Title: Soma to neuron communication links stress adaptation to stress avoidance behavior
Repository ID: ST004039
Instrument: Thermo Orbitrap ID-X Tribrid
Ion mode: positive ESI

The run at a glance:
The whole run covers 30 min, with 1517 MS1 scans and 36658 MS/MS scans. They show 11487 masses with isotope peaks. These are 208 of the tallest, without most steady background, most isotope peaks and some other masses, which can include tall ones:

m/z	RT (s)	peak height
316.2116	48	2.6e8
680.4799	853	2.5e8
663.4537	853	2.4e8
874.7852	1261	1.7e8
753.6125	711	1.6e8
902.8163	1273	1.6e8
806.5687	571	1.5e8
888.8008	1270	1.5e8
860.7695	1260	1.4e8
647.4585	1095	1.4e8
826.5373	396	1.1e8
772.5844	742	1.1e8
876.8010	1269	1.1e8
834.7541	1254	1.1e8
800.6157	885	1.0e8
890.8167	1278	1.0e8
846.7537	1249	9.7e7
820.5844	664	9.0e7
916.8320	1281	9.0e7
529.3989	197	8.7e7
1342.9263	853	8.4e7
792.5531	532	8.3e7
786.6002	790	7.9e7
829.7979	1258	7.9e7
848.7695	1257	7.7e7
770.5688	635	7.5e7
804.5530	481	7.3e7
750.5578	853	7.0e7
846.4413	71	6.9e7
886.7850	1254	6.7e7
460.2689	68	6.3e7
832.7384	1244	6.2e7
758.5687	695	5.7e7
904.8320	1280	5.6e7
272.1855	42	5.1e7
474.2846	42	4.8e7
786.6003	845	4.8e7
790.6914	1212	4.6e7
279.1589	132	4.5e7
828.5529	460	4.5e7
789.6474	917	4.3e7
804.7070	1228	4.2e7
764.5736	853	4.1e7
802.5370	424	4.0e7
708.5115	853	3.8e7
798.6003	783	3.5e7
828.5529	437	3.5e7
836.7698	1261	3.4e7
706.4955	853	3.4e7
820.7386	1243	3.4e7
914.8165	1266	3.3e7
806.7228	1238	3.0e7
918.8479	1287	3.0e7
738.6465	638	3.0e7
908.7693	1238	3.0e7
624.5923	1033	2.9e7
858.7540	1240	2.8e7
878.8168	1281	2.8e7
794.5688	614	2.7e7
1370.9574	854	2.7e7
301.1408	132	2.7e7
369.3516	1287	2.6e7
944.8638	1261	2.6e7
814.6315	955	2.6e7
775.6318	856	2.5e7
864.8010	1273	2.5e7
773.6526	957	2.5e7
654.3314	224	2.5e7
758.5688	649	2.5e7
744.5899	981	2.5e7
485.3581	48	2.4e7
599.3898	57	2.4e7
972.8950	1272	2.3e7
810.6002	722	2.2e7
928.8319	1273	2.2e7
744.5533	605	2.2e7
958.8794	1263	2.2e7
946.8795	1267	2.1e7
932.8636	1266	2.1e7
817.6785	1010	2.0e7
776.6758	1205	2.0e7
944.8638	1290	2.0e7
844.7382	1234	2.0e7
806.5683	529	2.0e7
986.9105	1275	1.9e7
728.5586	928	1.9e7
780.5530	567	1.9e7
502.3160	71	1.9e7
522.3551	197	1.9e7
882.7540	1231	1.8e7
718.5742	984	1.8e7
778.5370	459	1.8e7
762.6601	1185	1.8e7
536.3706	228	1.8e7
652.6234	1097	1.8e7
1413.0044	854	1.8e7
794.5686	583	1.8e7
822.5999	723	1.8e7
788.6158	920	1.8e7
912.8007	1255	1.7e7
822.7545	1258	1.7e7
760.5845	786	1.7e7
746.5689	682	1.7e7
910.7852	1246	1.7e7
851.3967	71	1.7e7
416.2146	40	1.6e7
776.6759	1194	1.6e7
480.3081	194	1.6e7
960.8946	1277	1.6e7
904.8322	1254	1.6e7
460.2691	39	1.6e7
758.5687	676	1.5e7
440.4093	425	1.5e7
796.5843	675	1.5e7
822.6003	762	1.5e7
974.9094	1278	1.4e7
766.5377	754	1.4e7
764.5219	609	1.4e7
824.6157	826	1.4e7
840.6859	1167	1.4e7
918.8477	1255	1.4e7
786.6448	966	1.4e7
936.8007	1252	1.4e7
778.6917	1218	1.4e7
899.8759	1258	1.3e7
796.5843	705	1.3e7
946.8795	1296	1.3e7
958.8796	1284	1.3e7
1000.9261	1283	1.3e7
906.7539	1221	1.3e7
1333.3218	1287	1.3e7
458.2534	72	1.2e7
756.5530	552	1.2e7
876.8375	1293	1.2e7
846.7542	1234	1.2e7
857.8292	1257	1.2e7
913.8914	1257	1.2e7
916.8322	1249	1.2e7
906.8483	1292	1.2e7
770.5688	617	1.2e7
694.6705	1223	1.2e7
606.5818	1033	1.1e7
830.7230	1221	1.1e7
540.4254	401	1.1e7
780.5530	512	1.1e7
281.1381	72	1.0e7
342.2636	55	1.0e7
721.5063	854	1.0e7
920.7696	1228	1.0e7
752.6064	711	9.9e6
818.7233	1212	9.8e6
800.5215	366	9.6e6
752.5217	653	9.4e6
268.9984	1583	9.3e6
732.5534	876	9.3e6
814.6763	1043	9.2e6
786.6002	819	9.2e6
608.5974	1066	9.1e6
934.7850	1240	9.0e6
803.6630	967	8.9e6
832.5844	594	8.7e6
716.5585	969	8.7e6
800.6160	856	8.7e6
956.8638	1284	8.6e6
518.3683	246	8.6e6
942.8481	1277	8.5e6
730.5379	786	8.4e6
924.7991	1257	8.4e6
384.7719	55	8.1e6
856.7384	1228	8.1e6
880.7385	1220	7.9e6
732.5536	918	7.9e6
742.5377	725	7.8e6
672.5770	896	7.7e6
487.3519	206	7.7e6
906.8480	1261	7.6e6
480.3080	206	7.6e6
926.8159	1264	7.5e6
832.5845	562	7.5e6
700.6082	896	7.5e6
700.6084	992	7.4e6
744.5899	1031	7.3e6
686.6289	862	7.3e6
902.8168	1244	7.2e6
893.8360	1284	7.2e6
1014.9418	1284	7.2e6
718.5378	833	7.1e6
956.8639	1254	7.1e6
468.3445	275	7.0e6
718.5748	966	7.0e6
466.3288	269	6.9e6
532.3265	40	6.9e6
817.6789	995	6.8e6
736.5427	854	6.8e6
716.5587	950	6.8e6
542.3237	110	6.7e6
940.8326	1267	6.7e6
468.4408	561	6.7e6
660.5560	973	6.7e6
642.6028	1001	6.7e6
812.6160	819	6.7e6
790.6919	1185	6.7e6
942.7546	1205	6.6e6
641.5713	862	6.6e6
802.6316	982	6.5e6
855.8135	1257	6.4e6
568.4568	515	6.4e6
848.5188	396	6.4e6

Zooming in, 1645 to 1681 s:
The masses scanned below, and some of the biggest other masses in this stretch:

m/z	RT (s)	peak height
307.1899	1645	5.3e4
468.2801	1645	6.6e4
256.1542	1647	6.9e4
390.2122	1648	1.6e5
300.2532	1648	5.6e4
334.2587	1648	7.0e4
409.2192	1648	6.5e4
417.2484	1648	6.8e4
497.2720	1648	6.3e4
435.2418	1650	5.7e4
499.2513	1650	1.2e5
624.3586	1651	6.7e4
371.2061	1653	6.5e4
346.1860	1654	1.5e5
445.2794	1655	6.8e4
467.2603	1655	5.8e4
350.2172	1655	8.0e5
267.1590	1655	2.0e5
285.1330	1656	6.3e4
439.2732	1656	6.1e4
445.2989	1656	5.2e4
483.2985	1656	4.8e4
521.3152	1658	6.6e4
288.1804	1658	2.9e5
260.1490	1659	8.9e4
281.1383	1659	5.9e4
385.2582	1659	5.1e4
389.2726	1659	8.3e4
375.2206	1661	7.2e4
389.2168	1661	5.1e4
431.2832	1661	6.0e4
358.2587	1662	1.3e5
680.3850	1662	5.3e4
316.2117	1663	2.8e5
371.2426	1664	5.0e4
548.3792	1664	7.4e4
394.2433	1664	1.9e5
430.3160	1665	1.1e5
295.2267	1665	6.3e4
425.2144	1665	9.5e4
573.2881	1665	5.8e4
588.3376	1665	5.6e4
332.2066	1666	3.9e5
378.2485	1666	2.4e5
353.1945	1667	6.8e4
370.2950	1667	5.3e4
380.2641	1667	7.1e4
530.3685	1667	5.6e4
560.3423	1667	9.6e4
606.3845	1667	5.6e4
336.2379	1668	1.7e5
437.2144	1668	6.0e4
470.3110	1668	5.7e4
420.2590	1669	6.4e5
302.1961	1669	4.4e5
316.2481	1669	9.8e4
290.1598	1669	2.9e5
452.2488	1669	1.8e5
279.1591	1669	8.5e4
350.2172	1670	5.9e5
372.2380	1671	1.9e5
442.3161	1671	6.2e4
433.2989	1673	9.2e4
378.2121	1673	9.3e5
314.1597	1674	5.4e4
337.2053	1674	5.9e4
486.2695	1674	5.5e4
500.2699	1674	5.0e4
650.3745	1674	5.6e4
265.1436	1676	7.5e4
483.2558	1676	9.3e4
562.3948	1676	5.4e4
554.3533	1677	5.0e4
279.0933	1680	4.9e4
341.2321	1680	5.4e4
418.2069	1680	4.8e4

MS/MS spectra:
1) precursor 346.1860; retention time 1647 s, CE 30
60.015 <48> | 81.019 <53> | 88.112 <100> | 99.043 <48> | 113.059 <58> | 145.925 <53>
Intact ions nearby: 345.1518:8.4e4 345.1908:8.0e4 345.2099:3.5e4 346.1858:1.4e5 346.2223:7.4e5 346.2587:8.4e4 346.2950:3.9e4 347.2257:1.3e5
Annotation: Ion formula probably C16H28NO7+. Confidence 0.66. The spectrum may be mixed.
Fragment ions: m/z 88.112 C5H14N+; m/z 99.043 C5H7O2+; m/z 113.059 C6H9O2+

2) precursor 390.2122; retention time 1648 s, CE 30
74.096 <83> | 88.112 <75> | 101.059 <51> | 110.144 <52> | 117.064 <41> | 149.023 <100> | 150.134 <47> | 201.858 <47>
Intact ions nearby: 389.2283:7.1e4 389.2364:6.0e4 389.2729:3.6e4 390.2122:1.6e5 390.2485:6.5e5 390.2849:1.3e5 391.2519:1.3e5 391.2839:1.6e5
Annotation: Ion formula probably C18H32NO8+. A better scan would help confirm this. Confidence 0.80. The spectrum may be mixed.
Fragment ions: m/z 101.059 C5H9O2+; m/z 149.023 C8H5O3+

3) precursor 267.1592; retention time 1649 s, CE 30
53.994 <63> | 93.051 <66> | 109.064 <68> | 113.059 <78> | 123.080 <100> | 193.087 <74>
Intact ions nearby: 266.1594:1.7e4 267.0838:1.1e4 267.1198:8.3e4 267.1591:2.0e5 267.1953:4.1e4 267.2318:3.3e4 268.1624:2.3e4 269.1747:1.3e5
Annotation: The ion is C15H23O4+. Confidence 0.97.
Fragment ions: m/z 109.064 C7H9O+; m/z 113.059 C6H9O2+; m/z 123.080 C8H11O+

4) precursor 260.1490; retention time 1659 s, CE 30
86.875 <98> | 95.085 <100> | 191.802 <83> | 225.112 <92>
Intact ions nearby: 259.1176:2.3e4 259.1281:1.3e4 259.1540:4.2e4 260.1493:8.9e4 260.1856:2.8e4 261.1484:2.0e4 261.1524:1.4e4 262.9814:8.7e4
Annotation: The ion is C12H22NO5+. Confidence 0.91.
Fragment ions: m/z 95.085 C7H11+; m/z 225.112 C12H17O4+

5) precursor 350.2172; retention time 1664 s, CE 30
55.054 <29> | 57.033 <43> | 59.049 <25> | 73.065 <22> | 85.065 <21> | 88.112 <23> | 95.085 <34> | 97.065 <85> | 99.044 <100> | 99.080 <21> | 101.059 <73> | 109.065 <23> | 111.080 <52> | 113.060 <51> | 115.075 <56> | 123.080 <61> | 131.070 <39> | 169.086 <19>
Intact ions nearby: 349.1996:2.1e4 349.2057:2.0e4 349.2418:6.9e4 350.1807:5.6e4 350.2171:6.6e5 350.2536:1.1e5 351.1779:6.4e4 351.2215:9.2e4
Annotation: The ion is C16H32NO7+. Confidence 1.00.
Fragment ions: m/z 55.054 C4H7+; m/z 57.033 C3H5O+; m/z 59.049 C3H7O+; m/z 73.065 C4H9O+; m/z 85.065 C5H9O+; m/z 95.085 C7H11+; m/z 97.065 C6H9O+; m/z 99.044 C5H7O2+; m/z 99.080 C6H11O+; m/z 101.059 C5H9O2+; m/z 109.065 C7H9O+; m/z 111.080 C7H11O+; m/z 113.060 C6H9O2+; m/z 115.075 C6H11O2+; m/z 123.080 C8H11O+; m/z 131.070 C6H11O3+; m/z 169.086 C9H13O3+

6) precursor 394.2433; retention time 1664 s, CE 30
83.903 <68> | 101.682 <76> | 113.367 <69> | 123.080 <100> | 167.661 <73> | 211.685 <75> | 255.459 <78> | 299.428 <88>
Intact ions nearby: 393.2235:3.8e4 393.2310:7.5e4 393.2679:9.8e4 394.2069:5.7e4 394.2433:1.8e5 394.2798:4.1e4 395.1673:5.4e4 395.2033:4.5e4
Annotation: Ion formula probably C18H36NO8+. Another ion of the same compound would help confirm this. Some main peaks are unassigned, so the spectrum may be mixed.

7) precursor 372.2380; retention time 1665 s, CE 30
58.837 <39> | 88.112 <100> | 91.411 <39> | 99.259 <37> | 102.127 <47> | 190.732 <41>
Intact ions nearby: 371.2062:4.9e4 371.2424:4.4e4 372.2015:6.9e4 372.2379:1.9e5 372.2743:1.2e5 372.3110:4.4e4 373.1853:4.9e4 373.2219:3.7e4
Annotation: Ion formula probably C19H34NO6+. Another ion of the same compound would help confirm this. Some main peaks are unassigned, so the spectrum may be mixed. The spectrum may be mixed.

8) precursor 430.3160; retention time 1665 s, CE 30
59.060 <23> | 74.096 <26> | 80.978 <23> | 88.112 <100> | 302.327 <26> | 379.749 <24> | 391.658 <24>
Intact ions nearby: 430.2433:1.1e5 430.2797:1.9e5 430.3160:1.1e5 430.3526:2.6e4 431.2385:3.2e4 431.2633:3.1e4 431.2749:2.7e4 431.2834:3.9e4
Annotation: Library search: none. No confident formula. By mass alone: 88.112 C5H14N+, 74.096 C4H12N+, 59.060 C2H7N2+. The spectrum may be mixed.

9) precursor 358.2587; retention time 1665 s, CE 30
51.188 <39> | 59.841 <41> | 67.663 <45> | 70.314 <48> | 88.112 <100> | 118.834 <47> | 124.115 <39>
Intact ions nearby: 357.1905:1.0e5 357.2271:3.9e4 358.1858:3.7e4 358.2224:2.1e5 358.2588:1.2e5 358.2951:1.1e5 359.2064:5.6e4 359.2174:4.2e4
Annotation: Ion formula probably C19H36NO5+. Some main peaks are unassigned, so the spectrum may be mixed. The spectrum may be mixed.

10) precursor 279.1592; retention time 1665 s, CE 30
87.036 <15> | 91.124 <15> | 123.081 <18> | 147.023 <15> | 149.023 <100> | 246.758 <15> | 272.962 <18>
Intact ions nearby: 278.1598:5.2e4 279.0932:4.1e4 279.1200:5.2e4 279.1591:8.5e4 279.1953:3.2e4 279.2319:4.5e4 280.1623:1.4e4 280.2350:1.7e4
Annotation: Ion formula probably C16H23O4+. Confidence 0.82. Likely class: Benzene and substituted derivatives. The spectrum may be mixed.
Possible structures for C16H22O4 [M+H]+ (probability): Dibutyl phthalate, CCCCOC(=O)c1ccccc1C(=O)OCCCC 0.29; other 0.71
Fragment ions: m/z 123.081 C8H11O+; m/z 149.023 C8H5O3+

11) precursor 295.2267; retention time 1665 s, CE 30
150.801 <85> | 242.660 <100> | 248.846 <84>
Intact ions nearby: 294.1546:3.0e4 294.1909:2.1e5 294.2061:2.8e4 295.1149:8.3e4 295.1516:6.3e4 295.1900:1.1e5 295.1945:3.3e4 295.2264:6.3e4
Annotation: Ion formula probably C18H31O3+. Another ion of the same compound would help confirm this. The spectrum may be mixed.

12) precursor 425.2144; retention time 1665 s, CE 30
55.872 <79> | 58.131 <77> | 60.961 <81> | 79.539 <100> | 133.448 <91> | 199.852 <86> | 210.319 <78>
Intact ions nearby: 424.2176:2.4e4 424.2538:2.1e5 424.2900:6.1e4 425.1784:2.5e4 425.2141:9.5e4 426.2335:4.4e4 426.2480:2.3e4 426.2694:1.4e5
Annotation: The ion is C20H34NaO8+. Another ion of the same compound would help confirm this. Some main peaks are unassigned, so the spectrum may be mixed.

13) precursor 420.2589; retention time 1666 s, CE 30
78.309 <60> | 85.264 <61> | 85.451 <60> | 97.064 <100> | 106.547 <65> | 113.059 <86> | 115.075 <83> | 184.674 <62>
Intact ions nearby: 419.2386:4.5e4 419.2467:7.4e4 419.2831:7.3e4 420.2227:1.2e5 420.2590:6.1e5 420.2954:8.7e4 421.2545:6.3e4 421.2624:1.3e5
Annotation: The ion is C20H38NO8+. Some main peaks are unassigned, so the spectrum may be mixed.

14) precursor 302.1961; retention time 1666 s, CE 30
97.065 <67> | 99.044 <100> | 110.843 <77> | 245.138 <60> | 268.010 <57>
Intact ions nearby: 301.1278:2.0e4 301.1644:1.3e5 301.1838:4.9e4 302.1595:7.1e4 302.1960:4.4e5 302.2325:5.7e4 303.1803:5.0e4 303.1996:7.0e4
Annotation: The ion is C15H28NO5+. Confidence 0.95.
Fragment ions: m/z 97.065 C6H9O+; m/z 99.044 C5H7O2+; m/z 245.138 C12H21O5+

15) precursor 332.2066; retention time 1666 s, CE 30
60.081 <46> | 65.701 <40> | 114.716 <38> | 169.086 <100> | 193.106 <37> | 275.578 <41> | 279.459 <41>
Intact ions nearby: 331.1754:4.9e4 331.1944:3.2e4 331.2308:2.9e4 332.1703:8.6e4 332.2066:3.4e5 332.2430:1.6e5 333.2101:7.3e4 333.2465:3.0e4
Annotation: The ion is C16H30NO6+.

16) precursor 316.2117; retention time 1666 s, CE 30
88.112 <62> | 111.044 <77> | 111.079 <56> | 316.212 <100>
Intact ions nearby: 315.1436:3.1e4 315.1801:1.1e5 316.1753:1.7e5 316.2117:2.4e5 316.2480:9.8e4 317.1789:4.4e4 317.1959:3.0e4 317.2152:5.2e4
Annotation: The ion is C16H30NO5+. Confidence 0.96.
Fragment ions: m/z 88.112 C5H14N+; m/z 111.044 C6H7O2+; m/z 111.079 C7H11O+; m/z 316.212 C16H30NO5+ precursor

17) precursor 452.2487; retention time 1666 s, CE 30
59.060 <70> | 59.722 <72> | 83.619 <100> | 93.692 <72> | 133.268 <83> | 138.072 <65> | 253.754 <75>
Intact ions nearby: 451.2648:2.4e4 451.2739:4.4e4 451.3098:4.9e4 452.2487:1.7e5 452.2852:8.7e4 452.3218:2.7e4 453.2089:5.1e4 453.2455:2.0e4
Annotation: Ion formula probably C20H38NO10+. Another ion of the same compound would help confirm this. Some main peaks are unassigned, so the spectrum may be mixed.

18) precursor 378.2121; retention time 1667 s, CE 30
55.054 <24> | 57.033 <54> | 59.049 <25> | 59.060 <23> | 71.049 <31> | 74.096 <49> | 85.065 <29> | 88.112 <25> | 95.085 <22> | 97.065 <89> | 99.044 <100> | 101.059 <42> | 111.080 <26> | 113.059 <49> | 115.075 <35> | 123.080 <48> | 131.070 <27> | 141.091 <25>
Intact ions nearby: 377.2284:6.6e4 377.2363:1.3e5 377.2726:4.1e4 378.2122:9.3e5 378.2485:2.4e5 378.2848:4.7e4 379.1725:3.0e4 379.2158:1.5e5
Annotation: The ion is C17H32NO8+. Confidence 0.91.
Fragment ions: m/z 55.054 C4H7+; m/z 57.033 C3H5O+; m/z 59.049 C3H7O+; m/z 71.049 C4H7O+; m/z 85.065 C5H9O+; m/z 95.085 C7H11+; m/z 97.065 C6H9O+; m/z 99.044 C5H7O2+; m/z 101.059 C5H9O2+; m/z 111.080 C7H11O+; m/z 113.059 C6H9O2+; m/z 115.075 C6H11O2+; m/z 123.080 C8H11O+; m/z 131.070 C6H11O3+; m/z 141.091 C8H13O2+

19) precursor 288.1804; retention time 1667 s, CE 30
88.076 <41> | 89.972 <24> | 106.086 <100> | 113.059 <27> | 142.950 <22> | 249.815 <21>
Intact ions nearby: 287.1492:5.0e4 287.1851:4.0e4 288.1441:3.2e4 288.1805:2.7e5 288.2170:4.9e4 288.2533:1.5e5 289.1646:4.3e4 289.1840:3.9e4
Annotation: The ion is C14H26NO5+. Confidence 0.97.
Fragment ions: m/z 88.076 C4H10NO+; m/z 106.086 C4H12NO2+; m/z 113.059 C6H9O2+

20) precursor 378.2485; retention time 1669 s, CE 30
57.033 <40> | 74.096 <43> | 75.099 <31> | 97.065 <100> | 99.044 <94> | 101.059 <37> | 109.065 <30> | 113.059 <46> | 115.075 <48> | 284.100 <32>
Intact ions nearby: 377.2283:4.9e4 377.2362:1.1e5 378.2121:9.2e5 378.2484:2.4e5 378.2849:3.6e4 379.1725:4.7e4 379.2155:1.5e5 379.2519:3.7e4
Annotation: The ion is C18H36NO7+. Confidence 0.90.
Fragment ions: m/z 57.033 C3H5O+; m/z 97.065 C6H9O+; m/z 99.044 C5H7O2+; m/z 101.059 C5H9O2+; m/z 109.065 C7H9O+; m/z 113.059 C6H9O2+; m/z 115.075 C6H11O2+

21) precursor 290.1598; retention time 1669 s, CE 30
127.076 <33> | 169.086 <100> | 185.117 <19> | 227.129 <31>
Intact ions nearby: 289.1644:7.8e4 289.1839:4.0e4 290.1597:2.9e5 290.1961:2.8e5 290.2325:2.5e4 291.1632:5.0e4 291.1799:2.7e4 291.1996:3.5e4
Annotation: C13H24NO6+; most likely C13H20O6 as [M+NH4]+. No structure assigned. Confidence 0.93.
Fragment ions: m/z 127.076 C7H11O2+; m/z 169.086 C9H13O3+; m/z 185.117 C10H17O3+

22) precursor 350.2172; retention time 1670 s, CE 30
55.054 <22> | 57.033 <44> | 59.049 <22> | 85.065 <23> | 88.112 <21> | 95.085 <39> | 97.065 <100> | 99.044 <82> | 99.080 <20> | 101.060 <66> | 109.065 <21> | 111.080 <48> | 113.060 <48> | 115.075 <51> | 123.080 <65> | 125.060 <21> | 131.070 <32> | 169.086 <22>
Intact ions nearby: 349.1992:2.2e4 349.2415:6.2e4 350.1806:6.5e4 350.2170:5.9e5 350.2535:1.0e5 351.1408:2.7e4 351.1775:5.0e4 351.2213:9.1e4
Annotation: The ion is C16H32NO7+. Confidence 1.00.
Fragment ions: m/z 55.054 C4H7+; m/z 57.033 C3H5O+; m/z 59.049 C3H7O+; m/z 85.065 C5H9O+; m/z 95.085 C7H11+; m/z 97.065 C6H9O+; m/z 99.044 C5H7O2+; m/z 99.080 C6H11O+; m/z 101.060 C5H9O2+; m/z 109.065 C7H9O+; m/z 111.080 C7H11O+; m/z 113.060 C6H9O2+; m/z 115.075 C6H11O2+; m/z 123.080 C8H11O+; m/z 125.060 C7H9O2+; m/z 131.070 C6H11O3+; m/z 169.086 C9H13O3+

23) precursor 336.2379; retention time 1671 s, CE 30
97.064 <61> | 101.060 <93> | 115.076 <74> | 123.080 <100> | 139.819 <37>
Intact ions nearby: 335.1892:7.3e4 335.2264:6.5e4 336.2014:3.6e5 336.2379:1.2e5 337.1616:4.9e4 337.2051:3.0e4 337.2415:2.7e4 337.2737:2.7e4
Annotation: The ion is C16H34NO6+. Confidence 0.94.
Fragment ions: m/z 97.064 C6H9O+; m/z 101.060 C5H9O2+; m/z 115.076 C6H11O2+; m/z 123.080 C8H11O+

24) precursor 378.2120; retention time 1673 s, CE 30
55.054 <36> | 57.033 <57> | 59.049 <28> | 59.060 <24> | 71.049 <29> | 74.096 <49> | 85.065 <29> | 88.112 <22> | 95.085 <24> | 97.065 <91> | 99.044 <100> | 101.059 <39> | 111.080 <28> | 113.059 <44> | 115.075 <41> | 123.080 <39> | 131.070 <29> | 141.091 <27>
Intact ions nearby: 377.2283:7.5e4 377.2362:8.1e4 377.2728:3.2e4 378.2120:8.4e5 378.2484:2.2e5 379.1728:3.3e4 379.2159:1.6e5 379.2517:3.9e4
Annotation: The ion is C17H32NO8+. Confidence 0.91.
Fragment ions: m/z 55.054 C4H7+; m/z 57.033 C3H5O+; m/z 59.049 C3H7O+; m/z 71.049 C4H7O+; m/z 85.065 C5H9O+; m/z 95.085 C7H11+; m/z 97.065 C6H9O+; m/z 99.044 C5H7O2+; m/z 101.059 C5H9O2+; m/z 111.080 C7H11O+; m/z 113.059 C6H9O2+; m/z 115.075 C6H11O2+; m/z 123.080 C8H11O+; m/z 131.070 C6H11O3+; m/z 141.091 C8H13O2+

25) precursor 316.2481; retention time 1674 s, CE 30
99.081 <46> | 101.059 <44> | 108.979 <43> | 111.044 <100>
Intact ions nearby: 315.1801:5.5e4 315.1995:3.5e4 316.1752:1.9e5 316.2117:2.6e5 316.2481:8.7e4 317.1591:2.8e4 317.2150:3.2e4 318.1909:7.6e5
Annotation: The ion is C17H34NO4+. Confidence 0.93.
Fragment ions: m/z 99.081 C6H11O+; m/z 101.059 C5H9O2+; m/z 111.044 C6H7O2+

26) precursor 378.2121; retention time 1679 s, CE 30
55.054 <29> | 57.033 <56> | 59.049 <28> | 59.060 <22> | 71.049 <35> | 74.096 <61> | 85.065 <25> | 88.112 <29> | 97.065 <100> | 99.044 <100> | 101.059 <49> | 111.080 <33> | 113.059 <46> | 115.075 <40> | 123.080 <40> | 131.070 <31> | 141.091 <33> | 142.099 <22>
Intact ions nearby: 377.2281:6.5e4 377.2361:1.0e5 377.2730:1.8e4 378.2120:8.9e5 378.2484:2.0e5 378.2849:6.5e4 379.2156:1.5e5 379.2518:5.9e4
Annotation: The ion is C17H32NO8+. Confidence 0.91.
Fragment ions: m/z 55.054 C4H7+; m/z 57.033 C3H5O+; m/z 59.049 C3H7O+; m/z 71.049 C4H7O+; m/z 85.065 C5H9O+; m/z 97.065 C6H9O+; m/z 99.044 C5H7O2+; m/z 101.059 C5H9O2+; m/z 111.080 C7H11O+; m/z 113.059 C6H9O2+; m/z 115.075 C6H11O2+; m/z 123.080 C8H11O+; m/z 131.070 C6H11O3+; m/z 141.091 C8H13O2+

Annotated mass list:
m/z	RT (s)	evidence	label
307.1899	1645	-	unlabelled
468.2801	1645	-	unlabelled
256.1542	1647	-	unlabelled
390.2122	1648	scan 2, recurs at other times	tentatively C18H32NO8+ (the spectrum may be mixed) (perhaps background, or a peak's tail)
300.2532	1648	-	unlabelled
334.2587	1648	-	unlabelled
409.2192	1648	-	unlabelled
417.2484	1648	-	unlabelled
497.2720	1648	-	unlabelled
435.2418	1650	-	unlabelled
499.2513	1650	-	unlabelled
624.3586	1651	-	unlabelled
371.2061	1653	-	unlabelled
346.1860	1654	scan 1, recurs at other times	tentatively C16H28NO7+ (the spectrum may be mixed) (perhaps background, or a peak's tail)
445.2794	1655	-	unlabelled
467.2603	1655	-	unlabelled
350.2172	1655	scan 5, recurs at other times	C16H32NO7+ (perhaps background, or a peak's tail)
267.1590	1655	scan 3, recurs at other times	C15H23O4+ (perhaps background, or a peak's tail)
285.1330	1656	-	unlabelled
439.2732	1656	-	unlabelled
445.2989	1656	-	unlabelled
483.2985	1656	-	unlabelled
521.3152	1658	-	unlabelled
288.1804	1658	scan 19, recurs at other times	C14H26NO5+ (perhaps background, or a peak's tail)
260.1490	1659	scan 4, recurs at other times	C12H22NO5+ (perhaps background, or a peak's tail)
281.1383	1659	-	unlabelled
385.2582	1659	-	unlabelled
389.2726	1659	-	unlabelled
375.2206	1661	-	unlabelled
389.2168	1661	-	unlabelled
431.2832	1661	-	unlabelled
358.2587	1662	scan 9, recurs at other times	tentatively C19H36NO5+ (the spectrum may be mixed) (perhaps background, or a peak's tail)
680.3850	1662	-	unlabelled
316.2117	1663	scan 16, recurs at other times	C16H30NO5+ (perhaps background, or a peak's tail)
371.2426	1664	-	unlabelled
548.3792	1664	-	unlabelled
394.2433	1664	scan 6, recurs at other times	tentatively C18H36NO8+ (the spectrum may be mixed) (perhaps background, or a peak's tail)
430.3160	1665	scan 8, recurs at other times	unlabelled (perhaps background, or a peak's tail)
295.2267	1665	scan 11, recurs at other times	tentatively C18H31O3+ (the spectrum may be mixed) (perhaps background, or a peak's tail)
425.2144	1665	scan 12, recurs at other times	probably C20H34NaO8+ (the spectrum may be mixed) (perhaps background, or a peak's tail)
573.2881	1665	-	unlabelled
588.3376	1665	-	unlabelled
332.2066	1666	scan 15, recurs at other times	probably C16H30NO6+ (perhaps background, or a peak's tail)
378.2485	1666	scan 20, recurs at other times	C18H36NO7+ (perhaps background, or a peak's tail)
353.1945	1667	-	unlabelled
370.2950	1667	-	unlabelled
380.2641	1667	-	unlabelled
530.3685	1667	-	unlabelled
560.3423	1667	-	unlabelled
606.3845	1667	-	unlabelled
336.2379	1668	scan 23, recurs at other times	C16H34NO6+ (perhaps background, or a peak's tail)
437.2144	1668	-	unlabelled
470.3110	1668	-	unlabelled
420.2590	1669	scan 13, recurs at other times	probably C20H38NO8+ (the spectrum may be mixed) (perhaps background, or a peak's tail)
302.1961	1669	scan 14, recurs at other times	C15H28NO5+ (perhaps background, or a peak's tail)
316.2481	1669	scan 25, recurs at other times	C17H34NO4+ (perhaps background, or a peak's tail)
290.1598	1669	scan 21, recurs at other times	probably C13H20O6 [M+NH4]+ (perhaps background, or a peak's tail)
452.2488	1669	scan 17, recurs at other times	tentatively C20H38NO10+ (the spectrum may be mixed) (perhaps background, or a peak's tail)
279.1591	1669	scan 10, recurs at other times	tentatively C16H23O4+ (the spectrum may be mixed) (perhaps background, or a peak's tail)
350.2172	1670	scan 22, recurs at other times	C16H32NO7+ (perhaps background, or a peak's tail)
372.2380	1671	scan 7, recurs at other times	tentatively C19H34NO6+ (the spectrum may be mixed) (perhaps background, or a peak's tail)
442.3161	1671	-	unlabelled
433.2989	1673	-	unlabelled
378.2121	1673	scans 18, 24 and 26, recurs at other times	C17H32NO8+ (perhaps background, or a peak's tail)
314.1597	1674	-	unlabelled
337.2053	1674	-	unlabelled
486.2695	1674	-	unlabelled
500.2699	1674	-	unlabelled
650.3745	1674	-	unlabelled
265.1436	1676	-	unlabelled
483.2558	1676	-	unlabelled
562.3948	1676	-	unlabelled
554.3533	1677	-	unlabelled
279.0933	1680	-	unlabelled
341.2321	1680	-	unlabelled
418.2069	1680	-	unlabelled